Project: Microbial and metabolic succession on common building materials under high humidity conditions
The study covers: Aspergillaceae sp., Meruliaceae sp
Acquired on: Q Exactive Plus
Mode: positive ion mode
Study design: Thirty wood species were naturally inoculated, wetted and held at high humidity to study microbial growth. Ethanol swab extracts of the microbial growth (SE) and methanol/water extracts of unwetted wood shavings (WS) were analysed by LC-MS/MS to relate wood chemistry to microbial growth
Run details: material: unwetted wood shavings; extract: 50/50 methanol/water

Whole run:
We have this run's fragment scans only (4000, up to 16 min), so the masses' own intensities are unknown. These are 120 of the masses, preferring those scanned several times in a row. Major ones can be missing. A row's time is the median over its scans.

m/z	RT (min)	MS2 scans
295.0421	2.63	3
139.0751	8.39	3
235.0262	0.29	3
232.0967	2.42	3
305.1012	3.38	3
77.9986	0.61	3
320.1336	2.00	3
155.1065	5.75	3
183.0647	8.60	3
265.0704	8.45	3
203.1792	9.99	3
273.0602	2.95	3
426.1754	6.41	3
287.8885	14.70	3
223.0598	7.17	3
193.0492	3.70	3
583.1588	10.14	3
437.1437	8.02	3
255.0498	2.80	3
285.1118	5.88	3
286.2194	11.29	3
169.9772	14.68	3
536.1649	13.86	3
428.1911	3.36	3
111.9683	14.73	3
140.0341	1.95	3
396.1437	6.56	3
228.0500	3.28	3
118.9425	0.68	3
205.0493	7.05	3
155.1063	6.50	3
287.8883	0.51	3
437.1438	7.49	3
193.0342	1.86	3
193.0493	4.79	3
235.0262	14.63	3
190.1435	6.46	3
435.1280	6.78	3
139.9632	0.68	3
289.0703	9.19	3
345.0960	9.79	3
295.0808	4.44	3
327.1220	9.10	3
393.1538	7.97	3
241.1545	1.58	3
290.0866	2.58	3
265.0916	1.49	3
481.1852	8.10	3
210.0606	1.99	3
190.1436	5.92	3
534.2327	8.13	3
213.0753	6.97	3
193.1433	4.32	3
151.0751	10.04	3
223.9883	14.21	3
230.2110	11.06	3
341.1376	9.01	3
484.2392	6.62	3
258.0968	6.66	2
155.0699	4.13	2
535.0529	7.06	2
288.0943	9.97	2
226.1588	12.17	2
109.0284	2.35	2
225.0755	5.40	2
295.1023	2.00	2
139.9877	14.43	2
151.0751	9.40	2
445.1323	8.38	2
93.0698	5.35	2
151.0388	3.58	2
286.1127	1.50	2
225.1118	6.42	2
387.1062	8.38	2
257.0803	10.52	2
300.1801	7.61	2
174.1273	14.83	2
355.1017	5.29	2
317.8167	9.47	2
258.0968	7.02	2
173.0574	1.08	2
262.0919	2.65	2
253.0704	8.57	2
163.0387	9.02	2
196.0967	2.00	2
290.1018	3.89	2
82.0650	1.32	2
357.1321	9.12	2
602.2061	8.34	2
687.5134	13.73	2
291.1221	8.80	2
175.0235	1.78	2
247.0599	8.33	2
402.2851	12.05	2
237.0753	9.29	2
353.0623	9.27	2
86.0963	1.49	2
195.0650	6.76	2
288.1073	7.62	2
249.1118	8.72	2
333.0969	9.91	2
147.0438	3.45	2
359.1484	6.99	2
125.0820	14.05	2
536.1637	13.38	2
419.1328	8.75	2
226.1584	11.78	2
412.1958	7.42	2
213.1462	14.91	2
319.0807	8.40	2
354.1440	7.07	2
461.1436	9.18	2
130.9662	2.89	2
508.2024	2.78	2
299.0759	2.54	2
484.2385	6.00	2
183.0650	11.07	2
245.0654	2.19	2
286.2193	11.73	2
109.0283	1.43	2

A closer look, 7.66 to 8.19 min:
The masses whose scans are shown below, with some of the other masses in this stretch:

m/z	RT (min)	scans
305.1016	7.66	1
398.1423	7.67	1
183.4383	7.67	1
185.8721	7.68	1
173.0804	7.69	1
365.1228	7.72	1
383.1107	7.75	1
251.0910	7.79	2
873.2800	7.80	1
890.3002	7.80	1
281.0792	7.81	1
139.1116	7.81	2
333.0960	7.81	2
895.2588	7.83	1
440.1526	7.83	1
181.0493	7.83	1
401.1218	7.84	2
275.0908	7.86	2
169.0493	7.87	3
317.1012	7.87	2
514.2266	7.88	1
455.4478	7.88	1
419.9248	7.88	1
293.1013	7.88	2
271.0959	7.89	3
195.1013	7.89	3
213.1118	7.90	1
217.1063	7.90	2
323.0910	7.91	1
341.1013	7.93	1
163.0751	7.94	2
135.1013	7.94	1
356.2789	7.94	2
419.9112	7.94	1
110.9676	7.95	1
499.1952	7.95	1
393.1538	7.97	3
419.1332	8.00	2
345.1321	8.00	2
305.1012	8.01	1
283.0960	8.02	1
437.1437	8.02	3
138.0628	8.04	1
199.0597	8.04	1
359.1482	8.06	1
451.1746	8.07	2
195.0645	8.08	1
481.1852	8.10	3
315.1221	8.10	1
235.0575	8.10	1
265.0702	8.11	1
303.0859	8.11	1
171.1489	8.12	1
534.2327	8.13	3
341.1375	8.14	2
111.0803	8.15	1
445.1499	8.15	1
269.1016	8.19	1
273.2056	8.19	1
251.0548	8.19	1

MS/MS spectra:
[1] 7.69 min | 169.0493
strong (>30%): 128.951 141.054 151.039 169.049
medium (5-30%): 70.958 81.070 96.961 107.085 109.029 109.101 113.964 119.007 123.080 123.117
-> Ion C8H9O4+, likely [M+H]+ of C8H8O4; structure open.

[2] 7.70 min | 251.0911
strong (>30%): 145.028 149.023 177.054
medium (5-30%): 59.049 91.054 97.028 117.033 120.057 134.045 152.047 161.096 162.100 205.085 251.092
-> Ion C13H15O5+, likely [M+H]+ of C13H14O5; structure open.
Peak formulas, by exact mass:
- m/z 251.092 C13H15O5+ precursor
- m/z 205.085 C12H13O3+ (CH2O2 lost)
- m/z 177.054 C10H9O3+ (C3H6O2 lost)
- m/z 161.096 C11H13O+ (C2H2O4 lost)
- m/z 152.047 C8H8O3+•
- m/z 149.023 C8H5O3+ (C5H10O2 lost)
- m/z 145.028 C9H5O2+ (C4H10O3 lost)
- m/z 120.057 C8H8O+•
- m/z 117.033 C8H5O+ (C5H10O4 lost)
- m/z 97.028 C5H5O2+ (C8H10O3 lost)
- m/z 91.054 C7H7+ (C6H8O5 lost)
- m/z 59.049 C3H7O+ (C10H8O4 lost)

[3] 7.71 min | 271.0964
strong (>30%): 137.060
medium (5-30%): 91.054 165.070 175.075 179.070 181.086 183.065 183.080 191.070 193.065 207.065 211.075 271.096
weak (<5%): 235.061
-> Ion formula probably C16H15O4+. This scan alone may not settle the call.
Peak formulas, by exact mass:
- m/z 271.096 C16H15O4+ precursor
- m/z 211.075 C14H11O2+ (C2H4O2 lost)
- m/z 207.065 C11H11O4+ (C5H4 lost)
- m/z 193.065 C14H9O+ (C2H6O3 lost)
- m/z 191.070 C11H11O3+ (C5H4O lost)
- m/z 183.080 C13H11O+ (C3H4O3 lost)
- m/z 183.065 C9H11O4+ (C7H4 lost)
- m/z 179.070 C10H11O3+ (C6H4O lost)
- m/z 175.075 C11H11O2+ (C5H4O2 lost)
- m/z 165.070 C13H9+ (C3H6O4 lost)
- m/z 137.060 C8H9O2+ (C8H6O2 lost)
- m/z 91.054 C7H7+ (C9H8O4 lost)

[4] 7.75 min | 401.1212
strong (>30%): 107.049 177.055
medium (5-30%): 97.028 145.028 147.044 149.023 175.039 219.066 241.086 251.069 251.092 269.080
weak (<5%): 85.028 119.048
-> Ion formula probably C21H21O8+.
Peak formulas, by exact mass:
- m/z 269.080 C16H13O4+ (C5H8O4 lost)
- m/z 251.092 C13H15O5+ (C8H6O3 lost)
- m/z 251.069 C16H11O3+ (C5H10O5 lost)
- m/z 241.086 C15H13O3+ (C6H8O5 lost)
- m/z 219.066 C12H11O4+ (C9H10O4 lost)
- m/z 177.055 C10H9O3+
- m/z 175.039 C10H7O3+
- m/z 149.023 C8H5O3+
- m/z 147.044 C9H7O2+
- m/z 145.028 C9H5O2+
- m/z 119.048 C8H7O+
- m/z 107.049 C7H7O+
- m/z 97.028 C5H5O2+
- m/z 85.028 C4H5O2+

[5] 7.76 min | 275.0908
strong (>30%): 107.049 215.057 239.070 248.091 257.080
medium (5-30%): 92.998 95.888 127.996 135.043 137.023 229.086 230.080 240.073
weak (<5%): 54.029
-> Ion C15H15O5+, likely [M+H]+ of C15H14O5; structure open. Much of the strong signal is not assigned to this ion.

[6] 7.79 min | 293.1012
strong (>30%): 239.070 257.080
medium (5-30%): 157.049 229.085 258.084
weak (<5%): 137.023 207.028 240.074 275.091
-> Ion C15H17O6+, likely [M+H]+ of C15H16O6; structure open.
Ranked candidates for C15H16O6 [M+H]+:
- Altenuene, COc1cc(O)c2c(c1)C1=CC(O)C(O)CC1(C)OC2=O, p=0.12
- other, p=0.88
Peak formulas, by exact mass:
- m/z 257.080 C15H13O4+ (2 H2O lost)
- m/z 239.070 C15H11O3+ (3 H2O lost)
- m/z 229.085 C14H13O3+ (CH2O2 + H2O lost)
- m/z 157.049 C7H9O4+ (C8H8O2 lost)

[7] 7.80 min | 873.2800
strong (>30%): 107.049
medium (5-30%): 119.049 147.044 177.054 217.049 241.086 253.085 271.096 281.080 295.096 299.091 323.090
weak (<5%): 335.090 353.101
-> Ion formula probably C42H49O20+.
Peak formulas, by exact mass:
- m/z 353.101 C20H17O6+
- m/z 335.090 C20H15O5+
- m/z 323.090 C19H15O5+
- m/z 299.091 C17H15O5+
- m/z 295.096 C18H15O4+
- m/z 281.080 C17H13O4+
- m/z 271.096 C16H15O4+
- m/z 253.085 C16H13O3+
- m/z 241.086 C15H13O3+
- m/z 217.049 C12H9O4+
- m/z 177.054 C10H9O3+
- m/z 147.044 C9H7O2+
- m/z 119.049 C8H7O+
- m/z 107.049 C7H7O+

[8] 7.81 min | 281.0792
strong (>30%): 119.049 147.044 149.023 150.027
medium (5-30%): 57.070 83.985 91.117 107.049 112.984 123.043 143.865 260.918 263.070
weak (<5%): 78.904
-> By mass alone: 57.070 C4H9+. Candidate ion formulas, none certain: C9H17N2O6S+, score 0.09. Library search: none.

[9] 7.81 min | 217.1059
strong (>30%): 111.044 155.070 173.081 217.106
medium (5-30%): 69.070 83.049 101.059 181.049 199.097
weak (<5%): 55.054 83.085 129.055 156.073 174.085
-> Tentatively Lactone G (AA-DEG), O=C1CCCCC(=O)OCCOCCO1 (C10H16O5, [M+H]+).
Ranked candidates for C10H16O5 [M+H]+:
- Lactone G (AA-DEG), O=C1CCCCC(=O)OCCOCCO1, p=0.61
- other, p=0.39
Peak formulas, by exact mass:
- m/z 217.106 C10H17O5+ precursor
- m/z 199.097 C10H15O4+ (H2O lost)
- m/z 173.081 C8H13O4+ (C2H4O lost)
- m/z 155.070 C8H11O3+ (C2H6O2 lost)
- m/z 111.044 C6H7O2+ (C4H10O3 lost)
- m/z 101.059 C5H9O2+ (C5H8O3 lost)
- m/z 83.049 C5H7O+ (C5H10O4 lost)
- m/z 69.070 C5H9+ (C5H8O5 lost)

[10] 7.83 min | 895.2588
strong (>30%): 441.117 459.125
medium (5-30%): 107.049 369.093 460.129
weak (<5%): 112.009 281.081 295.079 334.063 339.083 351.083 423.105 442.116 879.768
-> Ion formula probably C42H48NaO20+. Another ion of the same compound would help confirm this.
Peak formulas, by exact mass:
- m/z 459.125 C21H24NaO10+
- m/z 441.117 C23H21O9+
- m/z 369.093 C18H18NaO7+
- m/z 339.083 C17H16NaO6+
- m/z 107.049 C7H7O+

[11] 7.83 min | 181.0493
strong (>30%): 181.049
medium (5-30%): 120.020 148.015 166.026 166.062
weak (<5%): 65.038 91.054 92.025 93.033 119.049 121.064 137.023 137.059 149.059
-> The ion is C9H9O4+.
Peak formulas, by exact mass:
- m/z 181.049 C9H9O4+ precursor
- m/z 166.026 C8H6O4+•
- m/z 137.059 C8H9O2+ (CO2 lost)
- m/z 137.023 C7H5O3+ (C2H4O lost)
- m/z 120.020 C7H4O2+•
- m/z 119.049 C8H7O+ (CH2O3 lost)
- m/z 93.033 C6H5O+ (C3H4O3 lost)
- m/z 92.025 C6H4O+•
- m/z 91.054 C7H7+ (C2H2O4 lost)
- m/z 65.038 C5H5+ (C4H4O4 lost)

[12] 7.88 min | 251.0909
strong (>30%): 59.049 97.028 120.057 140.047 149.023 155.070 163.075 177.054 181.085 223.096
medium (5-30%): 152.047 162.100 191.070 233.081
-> Ion C13H15O5+, likely [M+H]+ of C13H14O5; structure open.
Peak formulas, by exact mass:
- m/z 233.081 C13H13O4+ (H2O lost)
- m/z 223.096 C12H15O4+ (CO lost)
- m/z 191.070 C11H11O3+ (C2H4O2 lost)
- m/z 181.085 C10H13O3+ (C3H2O2 lost)
- m/z 177.054 C10H9O3+ (C3H6O2 lost)
- m/z 163.075 C10H11O2+ (C3H4O3 lost)
- m/z 155.070 C8H11O3+ (C5H4O2 lost)
- m/z 152.047 C8H8O3+•
- m/z 149.023 C8H5O3+ (C5H10O2 lost)
- m/z 140.047 C7H8O3+•
- m/z 120.057 C8H8O+•
- m/z 97.028 C5H5O2+ (C8H10O3 lost)
- m/z 59.049 C3H7O+ (C10H8O4 lost)

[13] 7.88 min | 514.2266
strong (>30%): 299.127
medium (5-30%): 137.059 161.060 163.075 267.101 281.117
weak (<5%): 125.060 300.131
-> No confident formula. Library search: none. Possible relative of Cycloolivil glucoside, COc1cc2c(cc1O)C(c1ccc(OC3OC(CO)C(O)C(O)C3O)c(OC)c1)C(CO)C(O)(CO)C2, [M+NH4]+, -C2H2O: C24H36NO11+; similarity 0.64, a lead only.

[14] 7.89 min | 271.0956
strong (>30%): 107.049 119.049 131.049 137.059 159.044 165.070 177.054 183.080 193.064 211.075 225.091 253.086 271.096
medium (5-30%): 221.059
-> The ion is C16H15O4+.
Peak formulas, by exact mass:
- m/z 271.096 C16H15O4+ precursor
- m/z 253.086 C16H13O3+ (H2O lost)
- m/z 225.091 C15H13O2+ (CH2O2 lost)
- m/z 221.059 C15H9O2+
- m/z 211.075 C14H11O2+ (C2H4O2 lost)
- m/z 193.064 C14H9O+ (C2H6O3 lost)
- m/z 183.080 C13H11O+ (C3H4O3 lost)
- m/z 177.054 C10H9O3+ (C6H6O lost)
- m/z 165.070 C13H9+ (C3H6O4 lost)
- m/z 159.044 C10H7O2+ (C6H8O2 lost)
- m/z 137.059 C8H9O2+ (C8H6O2 lost)
- m/z 131.049 C9H7O+ (C7H8O3 lost)
- m/z 119.049 C8H7O+ (C8H8O3 lost)
- m/z 107.049 C7H7O+ (C9H8O3 lost)

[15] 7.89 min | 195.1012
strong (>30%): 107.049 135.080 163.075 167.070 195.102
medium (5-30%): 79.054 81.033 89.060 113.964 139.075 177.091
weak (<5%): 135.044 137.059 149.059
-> The ion is C11H15O3+.
Peak formulas, by exact mass:
- m/z 195.102 C11H15O3+ precursor
- m/z 177.091 C11H13O2+ (H2O lost)
- m/z 167.070 C9H11O3+ (C2H4 lost)
- m/z 163.075 C10H11O2+ (CH4O lost)
- m/z 149.059 C9H9O2+ (C2H6O lost)
- m/z 139.075 C8H11O2+ (C3H4O lost)
- m/z 137.059 C8H9O2+ (C3H6O lost)
- m/z 135.080 C9H11O+ (C2H4O2 lost)
- m/z 135.044 C8H7O2+ (C3H8O lost)
- m/z 107.049 C7H7O+ (C4H8O2 lost)
- m/z 81.033 C5H5O+ (C6H10O2 lost)
- m/z 79.054 C6H7+ (C5H8O3 lost)

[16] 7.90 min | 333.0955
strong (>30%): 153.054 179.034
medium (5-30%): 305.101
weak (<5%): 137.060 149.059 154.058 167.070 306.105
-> Ion C17H17O7+, likely [M+H]+ of C17H16O7; structure open.
Ranked candidates for C17H16O7 [M+H]+:
- 2-(4-hydroxy-3,5-dimethoxyphenyl)-2H-chromene-3,5,7-triol, COc1cc(C2Oc3cc(O)cc(O)c3C=C2O)cc(OC)c1O, p=0.13
- parvisoflavanone, COc1c(O)ccc(C2COc3cc(O)cc(O)c3C2=O)c1OC, p=0.04
- COc1cc(C2COc3cc(O)cc(O)c3C2=O)c(OC)cc1O (in silico), p=0.03
- COc1cc(OC)c(C2COc3cc(O)cc(O)c3C2=O)cc1O, p=0.03
- other, p=0.77
Peak formulas, by exact mass:
- m/z 305.101 C16H17O6+ (CO lost)
- m/z 179.034 C9H7O4+ (C8H10O3 lost)
- m/z 153.054 C8H9O3+ (C9H8O4 lost)

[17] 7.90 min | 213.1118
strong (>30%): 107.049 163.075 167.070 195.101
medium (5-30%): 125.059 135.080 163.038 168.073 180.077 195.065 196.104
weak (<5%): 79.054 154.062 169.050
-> Tentatively 4-(3-hydroxypropyl)-2,6-dimethoxyphenol, COc1cc(CCCO)cc(OC)c1O (C11H16O4, [M+H]+).
Ranked candidates for C11H16O4 [M+H]+:
- 4-(3-hydroxypropyl)-2,6-dimethoxyphenol, COc1cc(CCCO)cc(OC)c1O, p=0.66
- other, p=0.34
Peak formulas, by exact mass:
- m/z 195.101 C11H15O3+ (H2O lost)
- m/z 169.050 C8H9O4+ (C3H8 lost)
- m/z 167.070 C9H11O3+ (C2H6O lost)
- m/z 163.075 C10H11O2+
- m/z 135.080 C9H11O+ (C2H6O3 lost)
- m/z 125.059 C7H9O2+ (C4H8O2 lost)
- m/z 107.049 C7H7O+ (C4H10O3 lost)

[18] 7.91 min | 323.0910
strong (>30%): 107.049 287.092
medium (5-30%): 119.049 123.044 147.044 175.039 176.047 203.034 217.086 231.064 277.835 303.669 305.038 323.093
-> Ion formula probably C19H15O5+.
Peak formulas, by exact mass:
- m/z 323.093 C19H15O5+ precursor
- m/z 231.064 C13H11O4+ (C6H4O lost)
- m/z 203.034 C11H7O4+ (C8H8O lost)
- m/z 175.039 C10H7O3+ (C9H8O2 lost)
- m/z 147.044 C9H7O2+ (C10H8O3 lost)
- m/z 123.044 C7H7O2+
- m/z 119.049 C8H7O+
- m/z 107.049 C7H7O+

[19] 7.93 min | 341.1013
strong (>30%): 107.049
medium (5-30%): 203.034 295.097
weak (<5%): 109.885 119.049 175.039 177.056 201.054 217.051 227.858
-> Ion formula probably C19H17O6+.
Ranked candidates for C19H16O6 [M+H]+:
- COC(=O)c1c(C)oc2ccc(OC(C(=O)O)c3ccccc3)cc12, p=0.11
- other, p=0.89
Peak formulas, by exact mass:
- m/z 295.097 C18H15O4+ (CH2O2 lost)
- m/z 203.034 C11H7O4+ (C8H10O2 lost)
- m/z 175.039 C10H7O3+ (C9H10O3 lost)
- m/z 119.049 C8H7O+
- m/z 107.049 C7H7O+

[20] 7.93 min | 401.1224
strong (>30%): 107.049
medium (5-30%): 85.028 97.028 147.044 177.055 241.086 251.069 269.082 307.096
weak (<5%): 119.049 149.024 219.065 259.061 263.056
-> Ion formula probably C21H21O8+.
Peak formulas, by exact mass:
- m/z 307.096 C19H15O4+ (C2H6O4 lost)
- m/z 269.082 C16H13O4+ (C5H8O4 lost)
- m/z 251.069 C16H11O3+ (C5H10O5 lost)
- m/z 241.086 C15H13O3+ (C6H8O5 lost)
- m/z 219.065 C12H11O4+ (C9H10O4 lost)
- m/z 177.055 C10H9O3+
- m/z 149.024 C8H5O3+
- m/z 147.044 C9H7O2+
- m/z 107.049 C7H7O+
- m/z 97.028 C5H5O2+
- m/z 85.028 C4H5O2+

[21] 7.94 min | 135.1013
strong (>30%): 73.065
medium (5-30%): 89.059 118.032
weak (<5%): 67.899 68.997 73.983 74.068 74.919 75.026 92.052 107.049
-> The ion is C6H15O3+. Another ion of the same compound would help confirm this.
Peak formulas, by exact mass:
- m/z 89.059 C4H9O2+ (C2H6O lost)
- m/z 73.065 C4H9O+ (C2H6O2 lost)

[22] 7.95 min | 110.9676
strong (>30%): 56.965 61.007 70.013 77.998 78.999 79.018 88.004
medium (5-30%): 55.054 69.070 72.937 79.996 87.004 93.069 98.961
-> No confident formula. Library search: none.

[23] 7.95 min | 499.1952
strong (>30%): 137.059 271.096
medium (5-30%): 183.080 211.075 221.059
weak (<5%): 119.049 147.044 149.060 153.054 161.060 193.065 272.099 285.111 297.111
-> Ion formula probably C27H31O9+. Another ion of the same compound would help confirm this.
Peak formulas, by exact mass:
- m/z 271.096 C16H15O4+
- m/z 221.059 C15H9O2+
- m/z 211.075 C14H11O2+
- m/z 183.080 C13H11O+
- m/z 153.054 C8H9O3+
- m/z 149.060 C9H9O2+
- m/z 137.059 C8H9O2+
- m/z 119.049 C8H7O+

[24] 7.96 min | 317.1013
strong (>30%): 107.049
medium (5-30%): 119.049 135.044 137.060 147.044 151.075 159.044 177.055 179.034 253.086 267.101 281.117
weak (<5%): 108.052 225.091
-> Ion C17H17O6+, likely [M+H]+ of C17H16O6; structure open.
Peak formulas, by exact mass:
- m/z 253.086 C16H13O3+ (CH2O2 + H2O lost)
- m/z 225.091 C15H13O2+ (C2H4O4 lost)
- m/z 179.034 C9H7O4+ (C8H10O2 lost)
- m/z 177.055 C10H9O3+ (C7H8O3 lost)
- m/z 159.044 C10H7O2+ (C7H10O4 lost)
- m/z 151.075 C9H11O2+ (C8H6O4 lost)
- m/z 147.044 C9H7O2+ (C8H10O4 lost)
- m/z 137.060 C8H9O2+ (C9H8O4 lost)
- m/z 135.044 C8H7O2+ (C9H10O4 lost)
- m/z 119.049 C8H7O+ (C9H10O5 lost)
- m/z 107.049 C7H7O+

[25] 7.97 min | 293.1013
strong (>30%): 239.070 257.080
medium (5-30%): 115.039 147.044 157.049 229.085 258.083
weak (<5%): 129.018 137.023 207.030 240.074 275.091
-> Ion C15H17O6+, likely [M+H]+ of C15H16O6; structure open.
Ranked candidates for C15H16O6 [M+H]+:
- Altenuene, COc1cc(O)c2c(c1)C1=CC(O)C(O)CC1(C)OC2=O, p=0.12
- other, p=0.88
Peak formulas, by exact mass:
- m/z 257.080 C15H13O4+ (2 H2O lost)
- m/z 239.070 C15H11O3+ (3 H2O lost)
- m/z 229.085 C14H13O3+ (CH2O2 + H2O lost)
- m/z 157.049 C7H9O4+ (C8H8O2 lost)
- m/z 147.044 C9H7O2+ (C6H10O4 lost)
- m/z 115.039 C5H7O3+ (C10H10O3 lost)

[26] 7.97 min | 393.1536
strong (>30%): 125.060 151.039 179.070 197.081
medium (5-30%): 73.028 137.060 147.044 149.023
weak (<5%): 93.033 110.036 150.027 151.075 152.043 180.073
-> The ion is C20H25O8+. Class: Organooxygen compounds.
Peak formulas, by exact mass:
- m/z 197.081 C10H13O4+ (C10H12O4 lost)
- m/z 179.070 C10H11O3+
- m/z 151.039 C8H7O3+
- m/z 149.023 C8H5O3+
- m/z 147.044 C9H7O2+
- m/z 137.060 C8H9O2+
- m/z 125.060 C7H9O2+
- m/z 73.028 C3H5O2+

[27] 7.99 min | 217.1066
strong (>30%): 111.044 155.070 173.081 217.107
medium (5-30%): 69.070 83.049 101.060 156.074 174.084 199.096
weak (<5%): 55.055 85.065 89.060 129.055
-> Tentatively Lactone G (AA-DEG), O=C1CCCCC(=O)OCCOCCO1 (C10H16O5, [M+H]+).
Ranked candidates for C10H16O5 [M+H]+:
- Lactone G (AA-DEG), O=C1CCCCC(=O)OCCOCCO1, p=0.62
- other, p=0.38
Peak formulas, by exact mass:
- m/z 217.107 C10H17O5+ precursor
- m/z 199.096 C10H15O4+ (H2O lost)
- m/z 173.081 C8H13O4+ (C2H4O lost)
- m/z 155.070 C8H11O3+ (C2H6O2 lost)
- m/z 111.044 C6H7O2+ (C4H10O3 lost)
- m/z 101.060 C5H9O2+ (C5H8O3 lost)
- m/z 89.060 C4H9O2+ (C6H8O3 lost)
- m/z 83.049 C5H7O+ (C5H10O4 lost)
- m/z 69.070 C5H9+ (C5H8O5 lost)
- m/z 55.055 C4H7+ (C6H10O5 lost)

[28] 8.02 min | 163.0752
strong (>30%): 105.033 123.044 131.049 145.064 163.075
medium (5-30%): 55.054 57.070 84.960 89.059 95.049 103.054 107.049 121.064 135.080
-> The ion is C10H11O2+.
Peak formulas, by exact mass:
- m/z 163.075 C10H11O2+ precursor
- m/z 145.064 C10H9O+ (H2O lost)
- m/z 135.080 C9H11O+ (CO lost)
- m/z 131.049 C9H7O+ (CH4O lost)
- m/z 123.044 C7H7O2+ (C3H4 lost)
- m/z 121.064 C8H9O+ (C2H2O lost)
- m/z 107.049 C7H7O+ (C3H4O lost)
- m/z 105.033 C7H5O+ (C3H6O lost)
- m/z 103.054 C8H7+ (C2H4O2 lost)
- m/z 95.049 C6H7O+ (C4H4O lost)
- m/z 55.054 C4H7+ (C6H4O2 lost)

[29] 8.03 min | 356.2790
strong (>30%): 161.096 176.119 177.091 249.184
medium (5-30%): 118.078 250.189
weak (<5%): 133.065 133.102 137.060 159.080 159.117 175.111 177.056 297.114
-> Tentatively 1,4-bis(2-tert-butylperoxypropan-2-yl)benzene, CC(C)(C)OOC(C)(C)c1ccc(C(C)(C)OOC(C)(C)C)cc1 (C20H34O4, [M+NH4]+).
Ranked candidates for C20H34O4 [M+NH4]+:
- 1,4-bis(2-tert-butylperoxypropan-2-yl)benzene, CC(C)(C)OOC(C)(C)c1ccc(C(C)(C)OOC(C)(C)C)cc1, p=0.57
- other, p=0.43
Peak formulas, by exact mass:
- m/z 177.091 C11H13O2+
- m/z 176.119 C12H16O+•
- m/z 175.111 C12H15O+
- m/z 161.096 C11H13O+
- m/z 159.080 C11H11O+
- m/z 118.078 C9H10+•

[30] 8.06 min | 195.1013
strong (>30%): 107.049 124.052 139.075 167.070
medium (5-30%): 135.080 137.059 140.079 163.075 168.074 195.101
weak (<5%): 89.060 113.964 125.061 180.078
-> Ion C11H15O3+, likely [M+H]+ of C11H14O3; structure open.
Ranked candidates for C11H14O3 [M+H]+:
- 4,5-dimethoxy-2-[(E)-prop-1-enyl]phenol, CC=Cc1cc(OC)c(OC)cc1O, p=0.16
- 2,4-dimethoxy-6-[(E)-prop-1-enyl]phenol, CC=Cc1cc(OC)cc(OC)c1O, p=0.09
- other, p=0.75
Peak formulas, by exact mass:
- m/z 195.101 C11H15O3+ precursor
- m/z 167.070 C9H11O3+ (C2H4 lost)
- m/z 163.075 C10H11O2+ (CH4O lost)
- m/z 139.075 C8H11O2+ (C3H4O lost)
- m/z 137.059 C8H9O2+ (C3H6O lost)
- m/z 135.080 C9H11O+ (C2H4O2 lost)
- m/z 124.052 C7H8O2+•
- m/z 107.049 C7H7O+ (C4H8O2 lost)

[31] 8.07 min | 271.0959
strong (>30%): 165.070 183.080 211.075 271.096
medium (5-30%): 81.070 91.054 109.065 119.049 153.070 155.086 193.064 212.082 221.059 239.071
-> The ion is C16H15O4+.
Peak formulas, by exact mass:
- m/z 271.096 C16H15O4+ precursor
- m/z 239.071 C15H11O3+ (CH4O lost)
- m/z 221.059 C15H9O2+
- m/z 211.075 C14H11O2+ (C2H4O2 lost)
- m/z 193.064 C14H9O+ (C2H6O3 lost)
- m/z 183.080 C13H11O+ (C3H4O3 lost)
- m/z 165.070 C13H9+ (C3H6O4 lost)
- m/z 155.086 C12H11+ (C4H4O4 lost)
- m/z 153.070 C12H9+ (C4H6O4 lost)
- m/z 119.049 C8H7O+ (C8H8O3 lost)
- m/z 109.065 C7H9O+ (C9H6O3 lost)
- m/z 91.054 C7H7+ (C9H8O4 lost)
- m/z 81.070 C6H9+ (C10H6O4 lost)

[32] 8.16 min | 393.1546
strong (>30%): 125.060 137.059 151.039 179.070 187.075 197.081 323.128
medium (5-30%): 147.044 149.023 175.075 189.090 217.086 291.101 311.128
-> Ion formula probably C20H25O8+.
Peak formulas, by exact mass:
- m/z 311.128 C19H19O4+
- m/z 291.101 C19H15O3+
- m/z 217.086 C13H13O3+ (C7H12O5 lost)
- m/z 197.081 C10H13O4+ (C10H12O4 lost)
- m/z 189.090 C12H13O2+
- m/z 187.075 C12H11O2+
- m/z 179.070 C10H11O3+
- m/z 175.075 C11H11O2+
- m/z 151.039 C8H7O3+
- m/z 149.023 C8H5O3+
- m/z 147.044 C9H7O2+
- m/z 137.059 C8H9O2+
- m/z 125.060 C7H9O2+

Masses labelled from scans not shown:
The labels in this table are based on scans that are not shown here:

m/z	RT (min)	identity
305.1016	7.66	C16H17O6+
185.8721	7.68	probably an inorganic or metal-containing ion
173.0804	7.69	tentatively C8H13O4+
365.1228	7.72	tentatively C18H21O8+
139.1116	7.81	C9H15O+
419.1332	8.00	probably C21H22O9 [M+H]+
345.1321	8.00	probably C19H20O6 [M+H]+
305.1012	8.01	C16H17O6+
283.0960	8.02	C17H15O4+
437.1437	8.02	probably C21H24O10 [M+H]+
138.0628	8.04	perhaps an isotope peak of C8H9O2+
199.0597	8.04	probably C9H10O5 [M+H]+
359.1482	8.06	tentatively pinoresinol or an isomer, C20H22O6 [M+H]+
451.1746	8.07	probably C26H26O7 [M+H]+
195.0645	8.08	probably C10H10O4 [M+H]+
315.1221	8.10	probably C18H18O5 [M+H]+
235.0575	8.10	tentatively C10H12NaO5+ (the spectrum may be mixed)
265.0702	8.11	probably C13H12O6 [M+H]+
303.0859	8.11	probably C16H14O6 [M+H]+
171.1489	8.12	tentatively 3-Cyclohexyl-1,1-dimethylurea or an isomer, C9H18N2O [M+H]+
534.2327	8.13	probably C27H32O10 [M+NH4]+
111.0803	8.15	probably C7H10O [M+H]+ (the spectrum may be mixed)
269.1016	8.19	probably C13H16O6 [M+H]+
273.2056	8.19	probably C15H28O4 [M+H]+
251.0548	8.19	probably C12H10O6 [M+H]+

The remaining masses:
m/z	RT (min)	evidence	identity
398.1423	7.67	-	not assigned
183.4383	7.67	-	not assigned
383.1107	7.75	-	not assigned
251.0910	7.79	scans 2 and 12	probably C13H14O5 [M+H]+
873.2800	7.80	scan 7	tentatively C42H49O20+
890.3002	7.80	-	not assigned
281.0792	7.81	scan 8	not assigned
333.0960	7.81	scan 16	probably C17H16O7 [M+H]+
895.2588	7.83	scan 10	tentatively C42H48NaO20+
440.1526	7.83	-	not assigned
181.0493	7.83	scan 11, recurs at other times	C9H9O4+ (perhaps background, or a peak's tail)
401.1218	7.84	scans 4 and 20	tentatively C21H21O8+
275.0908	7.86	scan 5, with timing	probably [M+H-H2O]+ of the molecule that gives 293.1013 (C15H16O6)
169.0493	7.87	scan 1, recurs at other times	probably C8H8O4 [M+H]+ (perhaps background, or a peak's tail)
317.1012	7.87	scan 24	probably C17H16O6 [M+H]+
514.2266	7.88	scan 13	not assigned
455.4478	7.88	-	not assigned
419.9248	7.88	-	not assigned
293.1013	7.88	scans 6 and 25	probably C15H16O6 [M+H]+
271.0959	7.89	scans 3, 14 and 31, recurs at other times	tentatively C16H15O4+ (perhaps background, or a peak's tail)
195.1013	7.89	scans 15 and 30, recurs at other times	probably C11H14O3 [M+H]+ (perhaps background, or a peak's tail)
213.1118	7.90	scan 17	tentatively 4-(3-hydroxypropyl)-2,6-dimethoxyphenol, C11H16O4 [M+H]+
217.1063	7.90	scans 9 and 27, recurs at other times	tentatively Lactone G (AA-DEG), C10H16O5 [M+H]+, usually a lab contaminant (perhaps background, or a peak's tail)
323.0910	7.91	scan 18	tentatively C19H15O5+
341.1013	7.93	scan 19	tentatively C19H17O6+
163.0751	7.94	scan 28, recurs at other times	C10H11O2+ (perhaps background, or a peak's tail)
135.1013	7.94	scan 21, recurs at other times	probably C6H15O3+ (perhaps background, or a peak's tail)
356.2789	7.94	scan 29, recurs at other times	tentatively 1,4-bis(2-tert-butylperoxypropan-2-yl)benzene, C20H34O4 [M+NH4]+, usually a lab contaminant (perhaps background, or a peak's tail)
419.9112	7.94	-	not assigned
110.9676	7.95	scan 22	not assigned
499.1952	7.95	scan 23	tentatively C27H31O9+
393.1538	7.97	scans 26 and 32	C20H25O8+
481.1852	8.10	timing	probably [M+H-2H2O]+ of the molecule that gives 534.2327 (C27H32O10)
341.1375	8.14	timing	probably [M+H-H2O]+ of the molecule that gives 359.1482 (tentatively pinoresinol or an isomer)
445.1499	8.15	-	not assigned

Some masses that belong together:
- At 7.88 min, 2 masses probably come from one molecule, C15H16O6: 293.1013 [M+H]+ and 275.0908 [M+H-H2O]+.
- At 8.06 min, 2 masses probably come from one molecule, tentatively pinoresinol or an isomer (C20H22O6): 359.1482 [M+H]+ and 341.1375 [M+H-H2O]+.
- At 8.13 min, 2 masses probably come from one molecule, C27H32O10: 534.2327 [M+NH4]+ and 481.1852 [M+H-2H2O]+.